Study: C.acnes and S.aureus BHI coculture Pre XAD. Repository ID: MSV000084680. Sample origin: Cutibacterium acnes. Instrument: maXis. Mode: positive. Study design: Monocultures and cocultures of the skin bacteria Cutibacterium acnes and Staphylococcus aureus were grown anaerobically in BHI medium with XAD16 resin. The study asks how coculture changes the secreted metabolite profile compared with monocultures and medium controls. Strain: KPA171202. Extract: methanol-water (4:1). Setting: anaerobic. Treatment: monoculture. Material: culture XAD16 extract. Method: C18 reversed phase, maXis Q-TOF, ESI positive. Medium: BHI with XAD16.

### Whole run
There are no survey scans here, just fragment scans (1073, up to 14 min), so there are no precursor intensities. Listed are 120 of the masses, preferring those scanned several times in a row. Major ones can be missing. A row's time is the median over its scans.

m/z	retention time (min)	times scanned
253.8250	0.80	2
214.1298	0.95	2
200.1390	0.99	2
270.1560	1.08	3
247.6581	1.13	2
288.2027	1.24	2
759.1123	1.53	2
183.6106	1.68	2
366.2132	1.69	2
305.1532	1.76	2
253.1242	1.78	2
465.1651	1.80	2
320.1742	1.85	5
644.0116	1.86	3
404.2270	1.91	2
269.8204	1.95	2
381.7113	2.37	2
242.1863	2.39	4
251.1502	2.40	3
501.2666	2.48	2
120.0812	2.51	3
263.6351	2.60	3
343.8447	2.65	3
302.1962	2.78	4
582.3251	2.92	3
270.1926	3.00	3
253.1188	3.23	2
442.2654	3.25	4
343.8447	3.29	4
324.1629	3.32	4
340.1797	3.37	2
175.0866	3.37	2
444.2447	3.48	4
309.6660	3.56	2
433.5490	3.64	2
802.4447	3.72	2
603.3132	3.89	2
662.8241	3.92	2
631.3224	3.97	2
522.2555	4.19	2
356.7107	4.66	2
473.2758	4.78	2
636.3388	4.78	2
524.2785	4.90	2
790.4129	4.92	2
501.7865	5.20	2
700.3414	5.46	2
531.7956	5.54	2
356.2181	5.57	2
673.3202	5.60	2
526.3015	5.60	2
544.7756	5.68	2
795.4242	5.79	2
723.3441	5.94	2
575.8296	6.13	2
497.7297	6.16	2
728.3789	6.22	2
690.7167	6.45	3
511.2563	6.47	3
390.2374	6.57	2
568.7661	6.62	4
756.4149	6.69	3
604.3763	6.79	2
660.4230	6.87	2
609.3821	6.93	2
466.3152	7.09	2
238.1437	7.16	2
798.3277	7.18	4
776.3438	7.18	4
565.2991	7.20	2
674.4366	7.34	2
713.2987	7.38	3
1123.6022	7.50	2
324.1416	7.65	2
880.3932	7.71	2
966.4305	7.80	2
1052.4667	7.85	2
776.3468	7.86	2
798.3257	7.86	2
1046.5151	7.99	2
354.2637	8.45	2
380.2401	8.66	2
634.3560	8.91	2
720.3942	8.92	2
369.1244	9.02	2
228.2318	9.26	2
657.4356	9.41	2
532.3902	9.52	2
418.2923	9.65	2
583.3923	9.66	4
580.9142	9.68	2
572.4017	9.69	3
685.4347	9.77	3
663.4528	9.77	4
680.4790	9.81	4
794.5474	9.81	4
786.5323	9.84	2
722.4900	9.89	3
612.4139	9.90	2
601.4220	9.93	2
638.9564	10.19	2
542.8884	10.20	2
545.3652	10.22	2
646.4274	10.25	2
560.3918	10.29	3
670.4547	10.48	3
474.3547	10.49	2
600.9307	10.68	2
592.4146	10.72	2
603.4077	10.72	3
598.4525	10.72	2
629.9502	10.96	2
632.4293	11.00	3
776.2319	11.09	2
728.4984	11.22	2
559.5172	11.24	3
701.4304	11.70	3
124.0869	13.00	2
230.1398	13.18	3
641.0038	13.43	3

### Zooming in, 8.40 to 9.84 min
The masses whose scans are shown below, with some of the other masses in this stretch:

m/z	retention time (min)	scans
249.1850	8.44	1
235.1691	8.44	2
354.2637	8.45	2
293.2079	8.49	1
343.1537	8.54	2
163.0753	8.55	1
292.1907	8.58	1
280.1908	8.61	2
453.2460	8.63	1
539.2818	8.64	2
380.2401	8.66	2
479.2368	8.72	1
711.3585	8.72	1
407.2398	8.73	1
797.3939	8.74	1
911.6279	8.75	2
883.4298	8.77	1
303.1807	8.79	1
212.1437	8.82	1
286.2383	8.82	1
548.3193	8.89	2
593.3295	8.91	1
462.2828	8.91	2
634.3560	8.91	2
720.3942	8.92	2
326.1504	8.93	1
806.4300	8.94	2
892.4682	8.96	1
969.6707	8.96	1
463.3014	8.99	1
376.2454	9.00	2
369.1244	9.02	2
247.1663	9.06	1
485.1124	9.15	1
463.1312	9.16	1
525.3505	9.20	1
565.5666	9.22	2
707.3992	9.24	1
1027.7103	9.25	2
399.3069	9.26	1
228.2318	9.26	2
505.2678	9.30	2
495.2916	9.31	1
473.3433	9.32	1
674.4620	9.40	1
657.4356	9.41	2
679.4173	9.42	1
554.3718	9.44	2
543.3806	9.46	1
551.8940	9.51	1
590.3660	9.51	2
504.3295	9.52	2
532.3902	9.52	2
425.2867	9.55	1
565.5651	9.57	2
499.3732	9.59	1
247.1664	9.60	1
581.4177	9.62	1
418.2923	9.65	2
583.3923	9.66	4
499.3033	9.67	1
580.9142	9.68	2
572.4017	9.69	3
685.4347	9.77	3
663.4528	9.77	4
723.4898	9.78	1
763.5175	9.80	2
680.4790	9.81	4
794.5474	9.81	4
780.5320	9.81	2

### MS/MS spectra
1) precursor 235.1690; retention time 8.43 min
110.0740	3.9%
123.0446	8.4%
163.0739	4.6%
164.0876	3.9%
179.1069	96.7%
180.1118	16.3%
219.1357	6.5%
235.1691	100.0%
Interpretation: Likely 3,5-Ditert-butyl-4-hydroxybenzaldehyde, CC(C)(C)c1cc(C=O)cc(C(C)(C)C)c1O (C15H22O2, [M+H]+). A better scan would help confirm this. Estimated probability 0.74.
Possible structures for C15H22O2 [M+H]+ (probability):
3,5-Ditert-butyl-4-hydroxybenzaldehyde, CC(C)(C)c1cc(C=O)cc(C(C)(C)C)c1O: 74%
3,5-Di-tert-butylsalicylaldehyde, CC(C)(C)c1cc(C=O)c(O)c(C(C)(C)C)c1: 11%
other: 15%
Assigned peaks:
235.1691: C15H23O2+ (precursor)
179.1069: C11H15O2+ (*c1cc(C=O)cc(C(C)(C)C)c1O)
123.0446: C7H7O2+

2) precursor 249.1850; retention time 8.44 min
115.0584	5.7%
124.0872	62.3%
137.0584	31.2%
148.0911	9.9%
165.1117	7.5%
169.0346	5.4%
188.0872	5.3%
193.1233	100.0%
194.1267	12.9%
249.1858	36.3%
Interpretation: Neutral losses: C4H8 to 193.1233. No confident formula. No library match.

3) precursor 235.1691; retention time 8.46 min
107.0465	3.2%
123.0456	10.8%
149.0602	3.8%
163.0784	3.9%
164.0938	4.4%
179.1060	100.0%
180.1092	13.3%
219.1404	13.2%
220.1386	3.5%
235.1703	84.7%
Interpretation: Likely 3,5-Ditert-butyl-4-hydroxybenzaldehyde, CC(C)(C)c1cc(C=O)cc(C(C)(C)C)c1O (C15H22O2, [M+H]+). A better scan would help confirm this. Estimated probability 0.74.
Possible structures for C15H22O2 [M+H]+ (probability):
3,5-Ditert-butyl-4-hydroxybenzaldehyde, CC(C)(C)c1cc(C=O)cc(C(C)(C)C)c1O: 74%
3,5-Di-tert-butylsalicylaldehyde, CC(C)(C)c1cc(C=O)c(O)c(C(C)(C)C)c1: 11%
other: 15%
Assigned peaks:
235.1703: C15H23O2+ (precursor)
179.1060: C11H15O2+ (*c1cc(C=O)cc(C(C)(C)C)c1O)

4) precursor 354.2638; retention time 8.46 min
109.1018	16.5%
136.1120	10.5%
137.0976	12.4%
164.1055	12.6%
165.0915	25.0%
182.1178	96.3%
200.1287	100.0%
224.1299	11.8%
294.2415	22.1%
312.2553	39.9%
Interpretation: The ion is C20H36NO4+. Estimated probability 1.00.
Assigned peaks:
200.1287: C10H18NO3+
182.1178: C10H16NO2+
165.0915: C10H13O2+
136.1120: C9H14N+
109.1018: C8H13+

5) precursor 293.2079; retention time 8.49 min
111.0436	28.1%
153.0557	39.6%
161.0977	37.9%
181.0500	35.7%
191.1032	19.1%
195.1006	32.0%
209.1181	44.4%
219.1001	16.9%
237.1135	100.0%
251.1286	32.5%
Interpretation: No confident formula. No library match.

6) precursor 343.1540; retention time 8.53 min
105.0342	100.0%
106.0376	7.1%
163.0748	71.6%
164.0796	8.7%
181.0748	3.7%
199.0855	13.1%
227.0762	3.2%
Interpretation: [M+H]+ of C20H22O5; best candidate, uncertain: Di(propylene glycol) dibenzoate, CC(COCC(C)OC(=O)c1ccccc1)OC(=O)c1ccccc1. Estimated probability 0.51. Likely class: Benzene and substituted derivatives.
Possible structures for C20H22O5 [M+H]+ (probability):
Di(propylene glycol) dibenzoate, CC(COCC(C)OC(=O)c1ccccc1)OC(=O)c1ccccc1: 51%
2-(2-benzoyloxypropoxy)propyl benzoate, CC(COC(=O)c1ccccc1)OCC(C)OC(=O)c1ccccc1: 11%
3-(3-benzoyloxypropoxy)propyl benzoate, O=C(OCCCOCCCOC(=O)c1ccccc1)c1ccccc1: 7%
2-(1-benzoyloxypropan-2-yloxy)propyl benzoate, CC(COC(=O)c1ccccc1)OC(C)COC(=O)c1ccccc1: 6%
other: 25%
Assigned peaks:
163.0748: C10H11O2+
105.0342: C7H5O+

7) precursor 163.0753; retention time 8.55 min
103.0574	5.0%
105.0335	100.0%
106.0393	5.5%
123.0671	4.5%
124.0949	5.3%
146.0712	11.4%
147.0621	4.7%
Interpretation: Ion C10H11O2+, likely [M+H]+ of C10H10O2; structure open. Estimated probability 0.98.
Possible structures for C10H10O2 [M+H]+ (probability):
Benzoylacetone, CC(=O)CC(=O)c1ccccc1: 49%
Allyl benzoate, C=CCOC(=O)c1ccccc1: 8%
5-ethoxy-2-benzofuran, CCOc1ccc2cocc2c1: 7%
other: 36%
Assigned peaks:
105.0335: C7H5O+ (loss of C3H6O)

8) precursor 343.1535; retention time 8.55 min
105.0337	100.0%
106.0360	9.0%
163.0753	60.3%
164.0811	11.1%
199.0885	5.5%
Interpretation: [M+H]+ of C20H22O5; best candidate, uncertain: Di(propylene glycol) dibenzoate, CC(COCC(C)OC(=O)c1ccccc1)OC(=O)c1ccccc1. Estimated probability 0.51.
Possible structures for C20H22O5 [M+H]+ (probability):
Di(propylene glycol) dibenzoate, CC(COCC(C)OC(=O)c1ccccc1)OC(=O)c1ccccc1: 51%
2-(2-benzoyloxypropoxy)propyl benzoate, CC(COC(=O)c1ccccc1)OCC(C)OC(=O)c1ccccc1: 11%
3-(3-benzoyloxypropoxy)propyl benzoate, O=C(OCCCOCCCOC(=O)c1ccccc1)c1ccccc1: 7%
2-(1-benzoyloxypropan-2-yloxy)propyl benzoate, CC(COC(=O)c1ccccc1)OC(C)COC(=O)c1ccccc1: 6%
other: 25%
Assigned peaks:
163.0753: C10H11O2+
105.0337: C7H5O+

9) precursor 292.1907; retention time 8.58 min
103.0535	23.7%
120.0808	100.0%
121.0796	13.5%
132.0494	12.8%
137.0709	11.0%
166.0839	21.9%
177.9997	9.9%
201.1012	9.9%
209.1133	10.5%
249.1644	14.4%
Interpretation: Likely Phe-C8:0, CCCCCCCC(=O)NC(Cc1ccccc1)C(=O)O or a close isomer (C17H25NO3, [M+H]+). Estimated probability 0.75. Likely class: Carboxylic acids and derivatives.
Possible structures for C17H25NO3 [M+H]+ (probability):
Phe-C8:0, CCCCCCCC(=O)NC(Cc1ccccc1)C(=O)O: 43%
2-(5,5-dimethylhexanoylamino)-3-phenylpropanoic acid, CC(C)(C)CCCC(=O)NC(Cc1ccccc1)C(=O)O: 5%
other: 52%
Assigned peaks:
120.0808: C8H10N+
103.0535: C8H7+

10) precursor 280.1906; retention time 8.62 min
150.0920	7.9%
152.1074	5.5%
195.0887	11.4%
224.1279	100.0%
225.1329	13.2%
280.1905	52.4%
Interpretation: Ion C16H26NO3+, likely [M+H]+ of C16H25NO3; structure open. Estimated probability 0.97.
Assigned peaks:
280.1905: C16H26NO3+ (precursor)
224.1279: C12H18NO3+ (loss of C4H8)
195.0887: C10H13NO3+•
152.1074: C9H14NO+
150.0920: C9H12NO+

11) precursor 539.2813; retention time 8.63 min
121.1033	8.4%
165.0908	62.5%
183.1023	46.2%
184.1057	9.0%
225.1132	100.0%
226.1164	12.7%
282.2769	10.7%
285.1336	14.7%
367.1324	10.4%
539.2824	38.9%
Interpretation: Ion C26H44NaO10+, likely [M+Na]+ of C26H44O10; structure open.

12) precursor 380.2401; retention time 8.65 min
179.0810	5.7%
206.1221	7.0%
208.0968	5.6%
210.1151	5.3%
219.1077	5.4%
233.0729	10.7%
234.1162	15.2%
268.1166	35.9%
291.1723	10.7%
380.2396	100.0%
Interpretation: Tentative composition C19H35NNaO5+.

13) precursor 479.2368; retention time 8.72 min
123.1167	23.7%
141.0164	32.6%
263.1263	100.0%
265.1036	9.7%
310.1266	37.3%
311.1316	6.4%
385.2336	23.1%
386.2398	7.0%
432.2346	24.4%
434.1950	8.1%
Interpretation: Tentative composition C22H36N2NaO8+. Estimated probability 0.77.
Assigned peaks:
385.2336: C19H33N2O6+ (loss of C3H3NaO2)
310.1266: C13H21NNaO6+
265.1036: C9H17N2O7+
263.1263: C13H20NaO4+
141.0164: C4H6NaO4+
123.1167: C9H15+

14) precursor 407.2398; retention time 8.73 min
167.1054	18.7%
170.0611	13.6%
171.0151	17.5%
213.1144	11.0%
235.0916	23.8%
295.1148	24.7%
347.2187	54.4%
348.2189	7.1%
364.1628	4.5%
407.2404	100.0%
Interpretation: Tentative composition C21H36NaO6+. A better scan would help confirm this.

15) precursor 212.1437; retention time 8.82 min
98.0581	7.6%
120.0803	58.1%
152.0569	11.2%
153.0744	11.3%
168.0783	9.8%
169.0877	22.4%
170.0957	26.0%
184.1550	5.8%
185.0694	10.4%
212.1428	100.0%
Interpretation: Tentative composition C15H18N+. Estimated probability 0.54.
Possible structures for C15H19NO [M+H-H2O]+ (probability):
pronethalol, CC(C)NCC(O)c1ccc2ccccc2c1: 13%
other: 87%
Assigned peaks:
212.1428: C15H18N+ (precursor)
170.0957: C12H12N+ (loss of C3H6)
169.0877: C12H11N+•
120.0803: C8H10N+ (loss of C7H8)

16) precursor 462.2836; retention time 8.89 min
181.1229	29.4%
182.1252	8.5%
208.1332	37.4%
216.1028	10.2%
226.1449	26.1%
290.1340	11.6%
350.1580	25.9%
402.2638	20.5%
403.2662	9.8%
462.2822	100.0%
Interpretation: Tentative composition C24H41NNaO6+. Estimated probability 0.60.
Assigned peaks:
462.2822: C24H41NNaO6+ (precursor)
402.2638: C24H36NO4+
350.1580: C16H25NNaO6+
216.1028: C13H14NO2+
208.1332: C12H18NO2+
181.1229: C11H17O2+

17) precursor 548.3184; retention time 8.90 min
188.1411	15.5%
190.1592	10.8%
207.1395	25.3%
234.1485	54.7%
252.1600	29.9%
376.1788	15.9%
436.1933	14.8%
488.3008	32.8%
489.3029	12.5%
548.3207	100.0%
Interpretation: Ion C28H47NNaO8+, likely [M+Na]+ of C28H47NO8; structure open. Estimated probability 0.94. Likely class: Carboxylic acids and derivatives.
Assigned peaks:
548.3207: C28H47NNaO8+ (precursor)
488.3008: C28H42NO6+
436.1933: C20H31NNaO8+
252.1600: C14H22NO3+
234.1485: C14H20NO2+
190.1592: C13H20N+
188.1411: C11H19NNa+

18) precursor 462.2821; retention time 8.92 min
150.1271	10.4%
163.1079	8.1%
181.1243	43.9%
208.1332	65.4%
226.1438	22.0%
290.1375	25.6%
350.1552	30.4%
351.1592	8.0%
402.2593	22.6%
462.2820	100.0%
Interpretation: Fragments with one fitting formula: 163.1079 C6H15N2O3+. No confident formula. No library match.

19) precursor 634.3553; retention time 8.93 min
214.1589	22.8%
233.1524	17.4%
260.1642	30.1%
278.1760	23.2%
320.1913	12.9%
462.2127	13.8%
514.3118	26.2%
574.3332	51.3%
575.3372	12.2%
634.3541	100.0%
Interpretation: Tentative composition C32H53NNaO10+. Estimated probability 0.56.
Assigned peaks:
634.3541: C32H53NNaO10+ (precursor)
574.3332: C30H49NNaO8+ (loss of C2H4O2)
278.1760: C16H24NO3+
260.1642: C16H22NO2+
214.1589: C15H20N+

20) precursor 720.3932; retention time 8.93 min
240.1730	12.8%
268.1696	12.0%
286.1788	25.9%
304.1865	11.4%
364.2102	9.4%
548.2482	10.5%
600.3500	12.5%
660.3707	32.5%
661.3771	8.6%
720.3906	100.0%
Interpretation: No confident formula. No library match.

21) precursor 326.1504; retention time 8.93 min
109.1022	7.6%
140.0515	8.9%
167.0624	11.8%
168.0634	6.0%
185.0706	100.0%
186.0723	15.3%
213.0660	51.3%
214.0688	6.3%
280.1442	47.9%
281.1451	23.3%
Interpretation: Ion C18H20N3O3+, likely [M+H]+ of C18H19N3O3; structure open. A better scan would help confirm this. Estimated probability 0.82.
Possible structures for C18H19N3O3 [M+H]+ (probability):
CCC(C)C(NC(=O)c1cc2c(cn1)[nH]c1ccccc12)C(=O)O: 9%
CCC(C)C(NC(=O)c1nccc2c1[nH]c1ccccc12)C(=O)O (in silico): 8%
CC(C)CC(NC(=O)c1cc2c(cn1)[nH]c1ccccc12)C(=O)O: 4%
other: 79%
Assigned peaks:
280.1442: C17H18N3O+ (loss of CH2O2)
213.0660: C12H9N2O2+
185.0706: C11H9N2O+
109.1022: C8H13+

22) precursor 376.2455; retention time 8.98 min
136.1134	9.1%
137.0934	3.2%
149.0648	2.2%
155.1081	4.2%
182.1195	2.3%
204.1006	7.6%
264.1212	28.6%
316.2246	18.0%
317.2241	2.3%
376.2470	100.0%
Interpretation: Tentative composition C20H35NNaO4+. A better scan would help confirm this. Estimated probability 0.77.
Assigned peaks:
376.2470: C20H35NNaO4+ (precursor)
316.2246: C18H31NNaO2+ (loss of C2H4O2)
264.1212: C12H19NNaO4+
137.0934: C7H14NaO+

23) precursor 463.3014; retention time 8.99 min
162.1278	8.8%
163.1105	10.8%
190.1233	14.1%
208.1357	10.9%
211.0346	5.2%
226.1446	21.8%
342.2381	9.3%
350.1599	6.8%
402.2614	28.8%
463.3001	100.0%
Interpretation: Fragments with one fitting formula: 162.1278 C11H16N+. No confident formula. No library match.

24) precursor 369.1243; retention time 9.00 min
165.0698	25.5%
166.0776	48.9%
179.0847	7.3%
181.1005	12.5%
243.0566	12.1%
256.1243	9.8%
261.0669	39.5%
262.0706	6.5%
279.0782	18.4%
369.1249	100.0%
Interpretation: Ion C21H22O4P+, likely [M+H]+ of C21H21O4P; structure open. Estimated probability 1.00. Likely class: Organic phosphoric acids and derivatives.
Possible structures for C21H21O4P [M+H]+ (probability):
Tri-o-tolyl phosphate, Cc1ccccc1OP(=O)(Oc1ccccc1C)Oc1ccccc1C: 21%
Tris(4-methylphenyl) phosphate, Cc1ccc(OP(=O)(Oc2ccc(C)cc2)Oc2ccc(C)cc2)cc1: 15%
Tri-m-Tolyl Phosphate, Cc1cccc(OP(=O)(Oc2cccc(C)c2)Oc2cccc(C)c2)c1: 11%
Cc1ccc(OP(=O)(Oc2cccc(C)c2)Oc2cccc(C)c2)cc1: 3%
other: 50%
Assigned peaks:
369.1249: C21H22O4P+ (precursor)
279.0782: C14H16O4P+ (loss of C7H6)
261.0669: C14H14O3P+
256.1243: C20H16+•
181.1005: C14H13+
179.0847: C14H11+
166.0776: C13H10+•
165.0698: C13H9+

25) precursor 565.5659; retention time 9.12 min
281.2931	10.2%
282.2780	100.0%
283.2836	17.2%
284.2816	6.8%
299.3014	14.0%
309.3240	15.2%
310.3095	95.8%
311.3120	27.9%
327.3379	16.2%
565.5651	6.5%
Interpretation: The ion is C36H73N2O2+. A better scan would help confirm this.

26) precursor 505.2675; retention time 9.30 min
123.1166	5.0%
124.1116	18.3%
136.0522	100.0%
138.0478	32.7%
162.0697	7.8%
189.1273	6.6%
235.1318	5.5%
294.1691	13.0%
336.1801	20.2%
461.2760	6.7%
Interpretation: Fragments with one fitting formula: 124.1116 C8H14N+, 123.1166 C9H15+. No confident formula. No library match.

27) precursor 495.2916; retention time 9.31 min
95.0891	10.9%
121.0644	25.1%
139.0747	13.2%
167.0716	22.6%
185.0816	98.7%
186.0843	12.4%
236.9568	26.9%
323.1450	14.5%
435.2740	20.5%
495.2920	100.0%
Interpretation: Fragments with one fitting formula: 121.0644 C8H9O+. No confident formula. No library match.

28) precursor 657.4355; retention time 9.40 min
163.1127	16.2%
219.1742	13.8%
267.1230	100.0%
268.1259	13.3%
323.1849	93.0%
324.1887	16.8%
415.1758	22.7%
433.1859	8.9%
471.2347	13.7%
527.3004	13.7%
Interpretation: [M+H]+ of C39H60O8; best candidate, uncertain: CC(C)(C)c1cc(CCC(=O)OCC(CO)(CO)COC(=O)CCc2cc(C(C)(C)C)c(O)c(C(C)(C)C)c2)cc(C(C)(C)C)c1O. Estimated probability 0.65.
Possible structures for C39H60O8 [M+H]+ (probability):
CC(C)(C)c1cc(CCC(=O)OCC(CO)(CO)COC(=O)CCc2cc(C(C)(C)C)c(O)c(C(C)(C)C)c2)cc(C(C)(C)C)c1O: 65%
CC(C)(C)c1cc(CCC(=O)OCC(C)(COC(=O)CCc2cc(C(C)(C)C)c(O)c(C(C)(C)C)c2)C(O)O)cc(C(C)(C)C)c1O: 7%
other: 28%
Assigned peaks:
527.3004: C31H43O7+
433.1859: C23H29O8+
415.1758: C23H27O7+
323.1849: C18H27O5+
267.1230: C14H19O5+
219.1742: C15H23O+
163.1127: C11H15O+

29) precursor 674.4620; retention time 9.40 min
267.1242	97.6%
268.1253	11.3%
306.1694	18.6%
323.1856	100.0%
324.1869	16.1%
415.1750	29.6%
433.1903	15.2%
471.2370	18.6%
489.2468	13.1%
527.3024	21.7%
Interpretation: Elutes with scan 28, and the two masses fit one molecule, C39H60O8, as [M+H]+ there and [M+NH4]+ here. Likely CC(C)(C)c1cc(CCC(=O)OCC(CO)(CO)COC(=O)CCc2cc(C(C)(C)C)c(O)c(C(C)(C)C)c2)cc(C(C)(C)C)c1O (C39H60O8, [M+NH4]+).

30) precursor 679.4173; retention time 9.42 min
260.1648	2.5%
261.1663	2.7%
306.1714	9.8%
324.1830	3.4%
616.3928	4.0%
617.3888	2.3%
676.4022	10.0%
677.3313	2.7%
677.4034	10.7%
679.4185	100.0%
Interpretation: Comes out with scan 29, and the two masses fit one molecule, C39H60O8, as [M+NH4]+ there and [M+Na]+ here. That would make the ion C39H60NaO8+.

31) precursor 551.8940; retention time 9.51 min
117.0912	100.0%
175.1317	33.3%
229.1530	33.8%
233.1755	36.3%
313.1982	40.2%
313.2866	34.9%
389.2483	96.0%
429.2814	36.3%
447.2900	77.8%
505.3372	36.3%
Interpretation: Fragments with one fitting formula: 117.0912 C6H13O2+. No confident formula. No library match.

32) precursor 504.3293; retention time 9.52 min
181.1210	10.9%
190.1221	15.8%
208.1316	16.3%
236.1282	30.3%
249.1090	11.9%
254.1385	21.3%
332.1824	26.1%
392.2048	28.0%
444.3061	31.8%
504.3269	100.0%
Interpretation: Tentative composition C27H47NNaO6+. Estimated probability 0.61.
Assigned peaks:
504.3269: C27H47NNaO6+ (precursor)
392.2048: C19H31NNaO6+
332.1824: C17H27NNaO4+
254.1385: C13H20NO4+
249.1090: C12H18NaO4+
236.1282: C13H18NO3+
208.1316: C10H19NNaO2+
190.1221: C12H16NO+

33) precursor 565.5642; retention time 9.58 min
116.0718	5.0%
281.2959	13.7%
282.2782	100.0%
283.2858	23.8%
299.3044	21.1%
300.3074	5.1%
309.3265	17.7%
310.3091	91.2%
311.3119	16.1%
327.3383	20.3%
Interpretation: Likely N-[2-(hexadecanoylamino)ethyl]octadecanamide, CCCCCCCCCCCCCCCCCC(=O)NCCNC(=O)CCCCCCCCCCCCCCC or a close isomer (C36H72N2O2, [M+H]+).

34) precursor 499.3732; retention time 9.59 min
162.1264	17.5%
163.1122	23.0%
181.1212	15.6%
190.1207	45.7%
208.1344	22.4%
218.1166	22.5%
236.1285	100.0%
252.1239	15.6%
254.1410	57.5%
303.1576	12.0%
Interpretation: Tentative composition C27H51N2O6+. Estimated probability 0.61.
Assigned peaks:
254.1410: C16H18N2O+•
252.1239: C13H18NO4+
236.1285: C13H18NO3+
218.1166: C13H16NO2+
163.1122: C11H15O+

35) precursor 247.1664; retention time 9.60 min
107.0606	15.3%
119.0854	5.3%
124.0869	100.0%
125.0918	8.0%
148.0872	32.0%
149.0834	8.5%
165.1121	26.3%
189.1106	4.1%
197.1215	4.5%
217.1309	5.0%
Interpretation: Tentative composition C12H19N6+. Estimated probability 0.74.
Assigned peaks:
148.0872: C8H10N3+ (loss of C4H9N3)
124.0869: C6H10N3+
107.0606: C6H7N2+

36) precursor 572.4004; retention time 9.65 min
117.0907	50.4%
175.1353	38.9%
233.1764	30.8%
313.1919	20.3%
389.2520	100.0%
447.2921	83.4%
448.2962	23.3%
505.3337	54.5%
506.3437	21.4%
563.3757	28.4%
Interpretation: Tentative composition C27H58NO11+. The call may need more than this one scan. Some main peaks are unassigned, so the spectrum may be mixed.

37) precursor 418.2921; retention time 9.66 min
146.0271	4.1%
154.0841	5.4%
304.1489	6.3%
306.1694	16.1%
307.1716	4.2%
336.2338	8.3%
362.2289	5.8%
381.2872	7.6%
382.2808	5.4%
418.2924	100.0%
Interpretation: No confident formula. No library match.

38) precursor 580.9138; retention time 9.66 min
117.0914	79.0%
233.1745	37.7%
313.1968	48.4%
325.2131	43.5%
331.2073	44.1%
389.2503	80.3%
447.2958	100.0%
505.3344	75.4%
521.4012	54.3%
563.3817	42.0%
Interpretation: Fragments with one fitting formula: 117.0914 C6H13O2+. No confident formula. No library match.

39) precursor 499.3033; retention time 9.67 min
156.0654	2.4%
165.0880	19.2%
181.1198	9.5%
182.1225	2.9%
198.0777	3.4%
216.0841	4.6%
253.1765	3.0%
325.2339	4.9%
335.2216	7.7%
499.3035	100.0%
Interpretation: Fragments with one fitting formula: 156.0654 C7H10NO3+. No confident formula. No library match.

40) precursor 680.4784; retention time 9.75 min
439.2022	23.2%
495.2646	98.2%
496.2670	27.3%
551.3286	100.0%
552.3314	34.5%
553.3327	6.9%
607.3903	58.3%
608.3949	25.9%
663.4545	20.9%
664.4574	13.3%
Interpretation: Likely Tris(2,4-di-tert-butylphenyl)phosphate, CC(C)(C)c1ccc(OP(=O)(Oc2ccc(C(C)(C)C)cc2C(C)(C)C)Oc2ccc(C(C)(C)C)cc2C(C)(C)C)c(C(C)(C)C)c1 (C42H63O4P, [M+NH4]+). Estimated probability 0.80. Likely class: Organic phosphoric acids and derivatives.
Possible structures for C42H63O4P [M+NH4]+ (probability):
Tris(2,4-di-tert-butylphenyl)phosphate, CC(C)(C)c1ccc(OP(=O)(Oc2ccc(C(C)(C)C)cc2C(C)(C)C)Oc2ccc(C(C)(C)C)cc2C(C)(C)C)c(C(C)(C)C)c1: 80%
other: 20%
Assigned peaks:
663.4545: C42H64O4P+ (loss of NH3)
607.3903: C38H56O4P+ (loss of C4H11N)
551.3286: C34H48O4P+
495.2646: C30H40O4P+
439.2022: C26H32O4P+

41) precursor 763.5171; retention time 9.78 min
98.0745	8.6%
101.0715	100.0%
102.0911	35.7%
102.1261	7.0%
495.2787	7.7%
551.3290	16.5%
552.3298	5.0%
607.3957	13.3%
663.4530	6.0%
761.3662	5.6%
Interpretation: Fragments with one fitting formula: 102.0911 C5H12NO+, 101.0715 C4H9N2O+. No confident formula. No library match.

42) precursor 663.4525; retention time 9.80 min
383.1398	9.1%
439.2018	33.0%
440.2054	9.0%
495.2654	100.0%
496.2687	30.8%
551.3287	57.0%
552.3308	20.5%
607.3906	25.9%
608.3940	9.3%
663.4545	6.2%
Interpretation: Comes out with scan 40, and together they fit one molecule, C42H63O4P, as [M+NH4]+ there and [M+H]+ here. Tris(2,4-di-tert-butylphenyl)phosphate, C42H63O4P, [M+H]+, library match (level 2). SMILES CC(C)(C)c1ccc(OP(=O)(Oc2ccc(C(C)(C)C)cc2C(C)(C)C)Oc2ccc(C(C)(C)C)cc2C(C)(C)C)c(C(C)(C)C)c1. (Organic phosphoric acids and derivatives).
Assigned peaks:
663.4545: C42H64O4P+ (precursor)
607.3906: C38H56O4P+ (loss of C4H8)
551.3287: C34H48O4P+
495.2654: C30H40O4P+
439.2018: C26H32O4P+
383.1398: C22H24O4P+

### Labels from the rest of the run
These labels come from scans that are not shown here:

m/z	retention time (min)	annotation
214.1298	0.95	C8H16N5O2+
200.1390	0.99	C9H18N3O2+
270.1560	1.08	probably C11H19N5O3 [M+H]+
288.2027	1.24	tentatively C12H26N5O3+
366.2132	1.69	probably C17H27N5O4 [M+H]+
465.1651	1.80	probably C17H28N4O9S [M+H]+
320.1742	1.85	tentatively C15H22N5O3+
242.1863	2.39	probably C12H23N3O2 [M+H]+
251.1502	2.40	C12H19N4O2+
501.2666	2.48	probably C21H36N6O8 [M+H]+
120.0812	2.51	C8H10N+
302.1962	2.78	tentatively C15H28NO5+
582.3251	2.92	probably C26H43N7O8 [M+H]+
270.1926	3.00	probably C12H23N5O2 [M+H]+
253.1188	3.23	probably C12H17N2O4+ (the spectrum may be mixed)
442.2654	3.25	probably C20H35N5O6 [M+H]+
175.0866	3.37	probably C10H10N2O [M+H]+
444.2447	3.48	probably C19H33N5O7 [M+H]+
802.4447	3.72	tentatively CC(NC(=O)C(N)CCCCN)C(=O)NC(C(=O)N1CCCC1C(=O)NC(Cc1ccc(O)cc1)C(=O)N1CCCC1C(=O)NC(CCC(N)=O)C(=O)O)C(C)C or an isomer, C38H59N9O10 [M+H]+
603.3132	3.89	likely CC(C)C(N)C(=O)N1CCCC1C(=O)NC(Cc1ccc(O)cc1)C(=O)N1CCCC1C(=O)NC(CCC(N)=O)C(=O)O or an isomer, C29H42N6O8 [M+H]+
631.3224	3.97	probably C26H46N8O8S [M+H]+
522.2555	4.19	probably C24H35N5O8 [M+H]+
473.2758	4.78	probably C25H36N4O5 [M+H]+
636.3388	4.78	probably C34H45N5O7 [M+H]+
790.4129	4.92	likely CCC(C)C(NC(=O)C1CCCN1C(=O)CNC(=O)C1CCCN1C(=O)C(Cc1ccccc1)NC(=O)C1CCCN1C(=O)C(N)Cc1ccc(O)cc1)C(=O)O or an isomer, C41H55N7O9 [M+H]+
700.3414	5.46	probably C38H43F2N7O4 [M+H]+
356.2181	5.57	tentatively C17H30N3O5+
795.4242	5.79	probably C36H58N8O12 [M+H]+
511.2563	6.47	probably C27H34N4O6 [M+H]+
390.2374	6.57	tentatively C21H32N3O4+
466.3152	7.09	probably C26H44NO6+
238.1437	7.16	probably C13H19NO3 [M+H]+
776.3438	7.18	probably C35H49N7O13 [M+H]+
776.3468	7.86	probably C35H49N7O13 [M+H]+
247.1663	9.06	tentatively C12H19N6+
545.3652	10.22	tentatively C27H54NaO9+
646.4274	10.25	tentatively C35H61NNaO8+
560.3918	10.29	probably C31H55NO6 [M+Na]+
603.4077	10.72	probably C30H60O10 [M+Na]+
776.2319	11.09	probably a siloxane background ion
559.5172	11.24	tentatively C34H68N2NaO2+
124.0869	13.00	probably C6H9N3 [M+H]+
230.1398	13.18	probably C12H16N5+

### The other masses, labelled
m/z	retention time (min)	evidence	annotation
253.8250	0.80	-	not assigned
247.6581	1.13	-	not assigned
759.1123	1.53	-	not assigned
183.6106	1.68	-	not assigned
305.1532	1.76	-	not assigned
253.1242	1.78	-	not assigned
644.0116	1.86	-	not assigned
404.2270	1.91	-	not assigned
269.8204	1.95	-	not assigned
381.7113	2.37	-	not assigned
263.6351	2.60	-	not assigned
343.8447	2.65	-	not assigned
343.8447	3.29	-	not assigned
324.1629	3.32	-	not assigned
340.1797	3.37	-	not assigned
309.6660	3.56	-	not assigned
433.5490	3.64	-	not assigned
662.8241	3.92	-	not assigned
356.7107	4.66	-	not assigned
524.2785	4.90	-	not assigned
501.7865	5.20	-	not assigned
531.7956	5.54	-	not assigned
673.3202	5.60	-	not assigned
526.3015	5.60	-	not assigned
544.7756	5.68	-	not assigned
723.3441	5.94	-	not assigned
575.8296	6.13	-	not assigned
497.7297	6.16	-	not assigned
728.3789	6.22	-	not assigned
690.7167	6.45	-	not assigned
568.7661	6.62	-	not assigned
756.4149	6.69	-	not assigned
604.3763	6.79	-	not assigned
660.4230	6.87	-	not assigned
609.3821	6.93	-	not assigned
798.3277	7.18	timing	probably [M+Na]+ of the molecule that gives 776.3438 (C35H49N7O13)
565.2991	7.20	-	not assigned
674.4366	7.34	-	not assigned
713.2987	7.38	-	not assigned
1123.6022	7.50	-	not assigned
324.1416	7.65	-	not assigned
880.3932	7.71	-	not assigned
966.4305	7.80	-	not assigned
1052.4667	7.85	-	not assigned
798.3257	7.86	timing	probably [M+Na]+ of the molecule that gives 776.3468 (C35H49N7O13)
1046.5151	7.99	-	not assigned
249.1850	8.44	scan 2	not assigned
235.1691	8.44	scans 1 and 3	likely 3,5-Ditert-butyl-4-hydroxybenzaldehyde, C15H22O2 [M+H]+, usually a lab contaminant
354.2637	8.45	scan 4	C20H36NO4+
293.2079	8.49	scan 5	not assigned
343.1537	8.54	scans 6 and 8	tentatively Di(propylene glycol) dibenzoate, C20H22O5 [M+H]+, usually a lab contaminant
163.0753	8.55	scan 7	probably C10H10O2 [M+H]+
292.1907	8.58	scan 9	likely Phe-C8:0 or an isomer, C17H25NO3 [M+H]+
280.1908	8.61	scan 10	probably C16H25NO3 [M+H]+
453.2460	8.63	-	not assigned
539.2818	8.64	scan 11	probably C26H44O10 [M+Na]+
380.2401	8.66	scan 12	tentatively C19H35NNaO5+
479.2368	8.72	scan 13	tentatively C22H36N2NaO8+
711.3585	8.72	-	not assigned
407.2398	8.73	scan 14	tentatively C21H36NaO6+
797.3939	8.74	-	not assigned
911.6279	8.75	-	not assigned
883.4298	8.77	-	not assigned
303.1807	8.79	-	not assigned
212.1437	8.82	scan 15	tentatively C15H18N+
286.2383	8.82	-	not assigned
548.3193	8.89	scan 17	probably C28H47NO8 [M+Na]+
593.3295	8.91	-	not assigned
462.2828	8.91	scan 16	tentatively C24H41NNaO6+
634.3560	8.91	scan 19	tentatively C32H53NNaO10+
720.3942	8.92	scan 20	not assigned
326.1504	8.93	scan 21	probably C18H19N3O3 [M+H]+
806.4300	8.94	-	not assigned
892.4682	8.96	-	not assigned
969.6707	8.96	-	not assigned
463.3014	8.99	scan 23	not assigned
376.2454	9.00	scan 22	tentatively C20H35NNaO4+
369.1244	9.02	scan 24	probably C21H21O4P [M+H]+
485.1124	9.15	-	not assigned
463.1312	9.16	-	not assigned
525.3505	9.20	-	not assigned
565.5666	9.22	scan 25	probably C36H73N2O2+
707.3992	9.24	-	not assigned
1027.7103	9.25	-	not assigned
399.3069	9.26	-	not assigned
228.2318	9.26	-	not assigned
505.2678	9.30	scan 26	not assigned
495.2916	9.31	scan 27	not assigned
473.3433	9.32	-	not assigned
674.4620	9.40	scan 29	likely CC(C)(C)c1cc(CCC(=O)OCC(CO)(CO)COC(=O)CCc2cc(C(C)(C)C)c(O)c(C(C)(C)C)c2)cc(C(C)(C)C)c1O, C39H60O8 [M+NH4]+, usually a lab contaminant
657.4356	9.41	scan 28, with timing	probably [M+H]+ of the molecule that gives 674.4620 (C39H60O8), usually a lab contaminant
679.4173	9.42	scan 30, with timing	probably [M+Na]+ of the molecule that gives 674.4620 (C39H60O8), usually a lab contaminant
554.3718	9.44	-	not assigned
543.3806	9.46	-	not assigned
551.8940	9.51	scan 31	not assigned
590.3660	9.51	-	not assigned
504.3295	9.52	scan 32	tentatively C27H47NNaO6+
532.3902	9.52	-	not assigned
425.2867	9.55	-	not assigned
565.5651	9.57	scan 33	likely N-[2-(hexadecanoylamino)ethyl]octadecanamide or an isomer, C36H72N2O2 [M+H]+, usually a lab contaminant
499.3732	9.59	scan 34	tentatively C27H51N2O6+
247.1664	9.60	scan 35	tentatively C12H19N6+
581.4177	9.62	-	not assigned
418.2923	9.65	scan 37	not assigned
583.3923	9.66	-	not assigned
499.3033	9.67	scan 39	not assigned
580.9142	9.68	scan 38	not assigned
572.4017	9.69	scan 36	tentatively C27H58NO11+ (the spectrum may be mixed)
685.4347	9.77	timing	probably [M+Na]+ of the molecule that gives 663.4528 (putatively Tris(2,4-di-tert-butylphenyl)phosphate), usually a lab contaminant
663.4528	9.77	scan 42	putatively Tris(2,4-di-tert-butylphenyl)phosphate, C42H63O4P [M+H]+, usually a lab contaminant
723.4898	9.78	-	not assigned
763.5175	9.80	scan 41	not assigned
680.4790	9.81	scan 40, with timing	probably [M+NH4]+ of the molecule that gives 663.4528 (putatively Tris(2,4-di-tert-butylphenyl)phosphate), usually a lab contaminant
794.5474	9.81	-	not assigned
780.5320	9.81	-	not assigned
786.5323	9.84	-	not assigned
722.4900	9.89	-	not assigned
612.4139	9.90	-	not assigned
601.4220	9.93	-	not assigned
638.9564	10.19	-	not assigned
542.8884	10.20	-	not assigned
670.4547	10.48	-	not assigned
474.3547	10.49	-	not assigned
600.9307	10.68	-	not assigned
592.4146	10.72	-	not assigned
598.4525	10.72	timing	probably [M+NH4]+ of the molecule that gives 603.4077 (C30H60O10)
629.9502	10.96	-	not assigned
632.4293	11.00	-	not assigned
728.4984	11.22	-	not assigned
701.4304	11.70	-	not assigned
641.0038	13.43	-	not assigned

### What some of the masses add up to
- At 7.18 min, 2 masses probably come from one molecule, C35H49N7O13: 776.3438 [M+H]+ and 798.3277 [M+Na]+.
- At 7.86 min, 2 masses probably come from one molecule, C35H49N7O13: 776.3468 [M+H]+ and 798.3257 [M+Na]+.
- At 9.40 min, 3 masses probably come from one molecule, likely CC(C)(C)c1cc(CCC(=O)OCC(CO)(CO)COC(=O)CCc2cc(C(C)(C)C)c(O)c(C(C)(C)C)c2)cc(C(C)(C)C)c1O (C39H60O8), usually a lab contaminant: 674.4620 [M+NH4]+, 657.4356 [M+H]+ and 679.4173 [M+Na]+.
- At 9.77 min, 3 masses probably come from one molecule, putatively Tris(2,4-di-tert-butylphenyl)phosphate (C42H63O4P), usually a lab contaminant: 663.4528 [M+H]+, 685.4347 [M+Na]+ and 680.4790 [M+NH4]+.
- At 10.72 min, 2 masses probably come from one molecule, C30H60O10: 603.4077 [M+Na]+ and 598.4525 [M+NH4]+.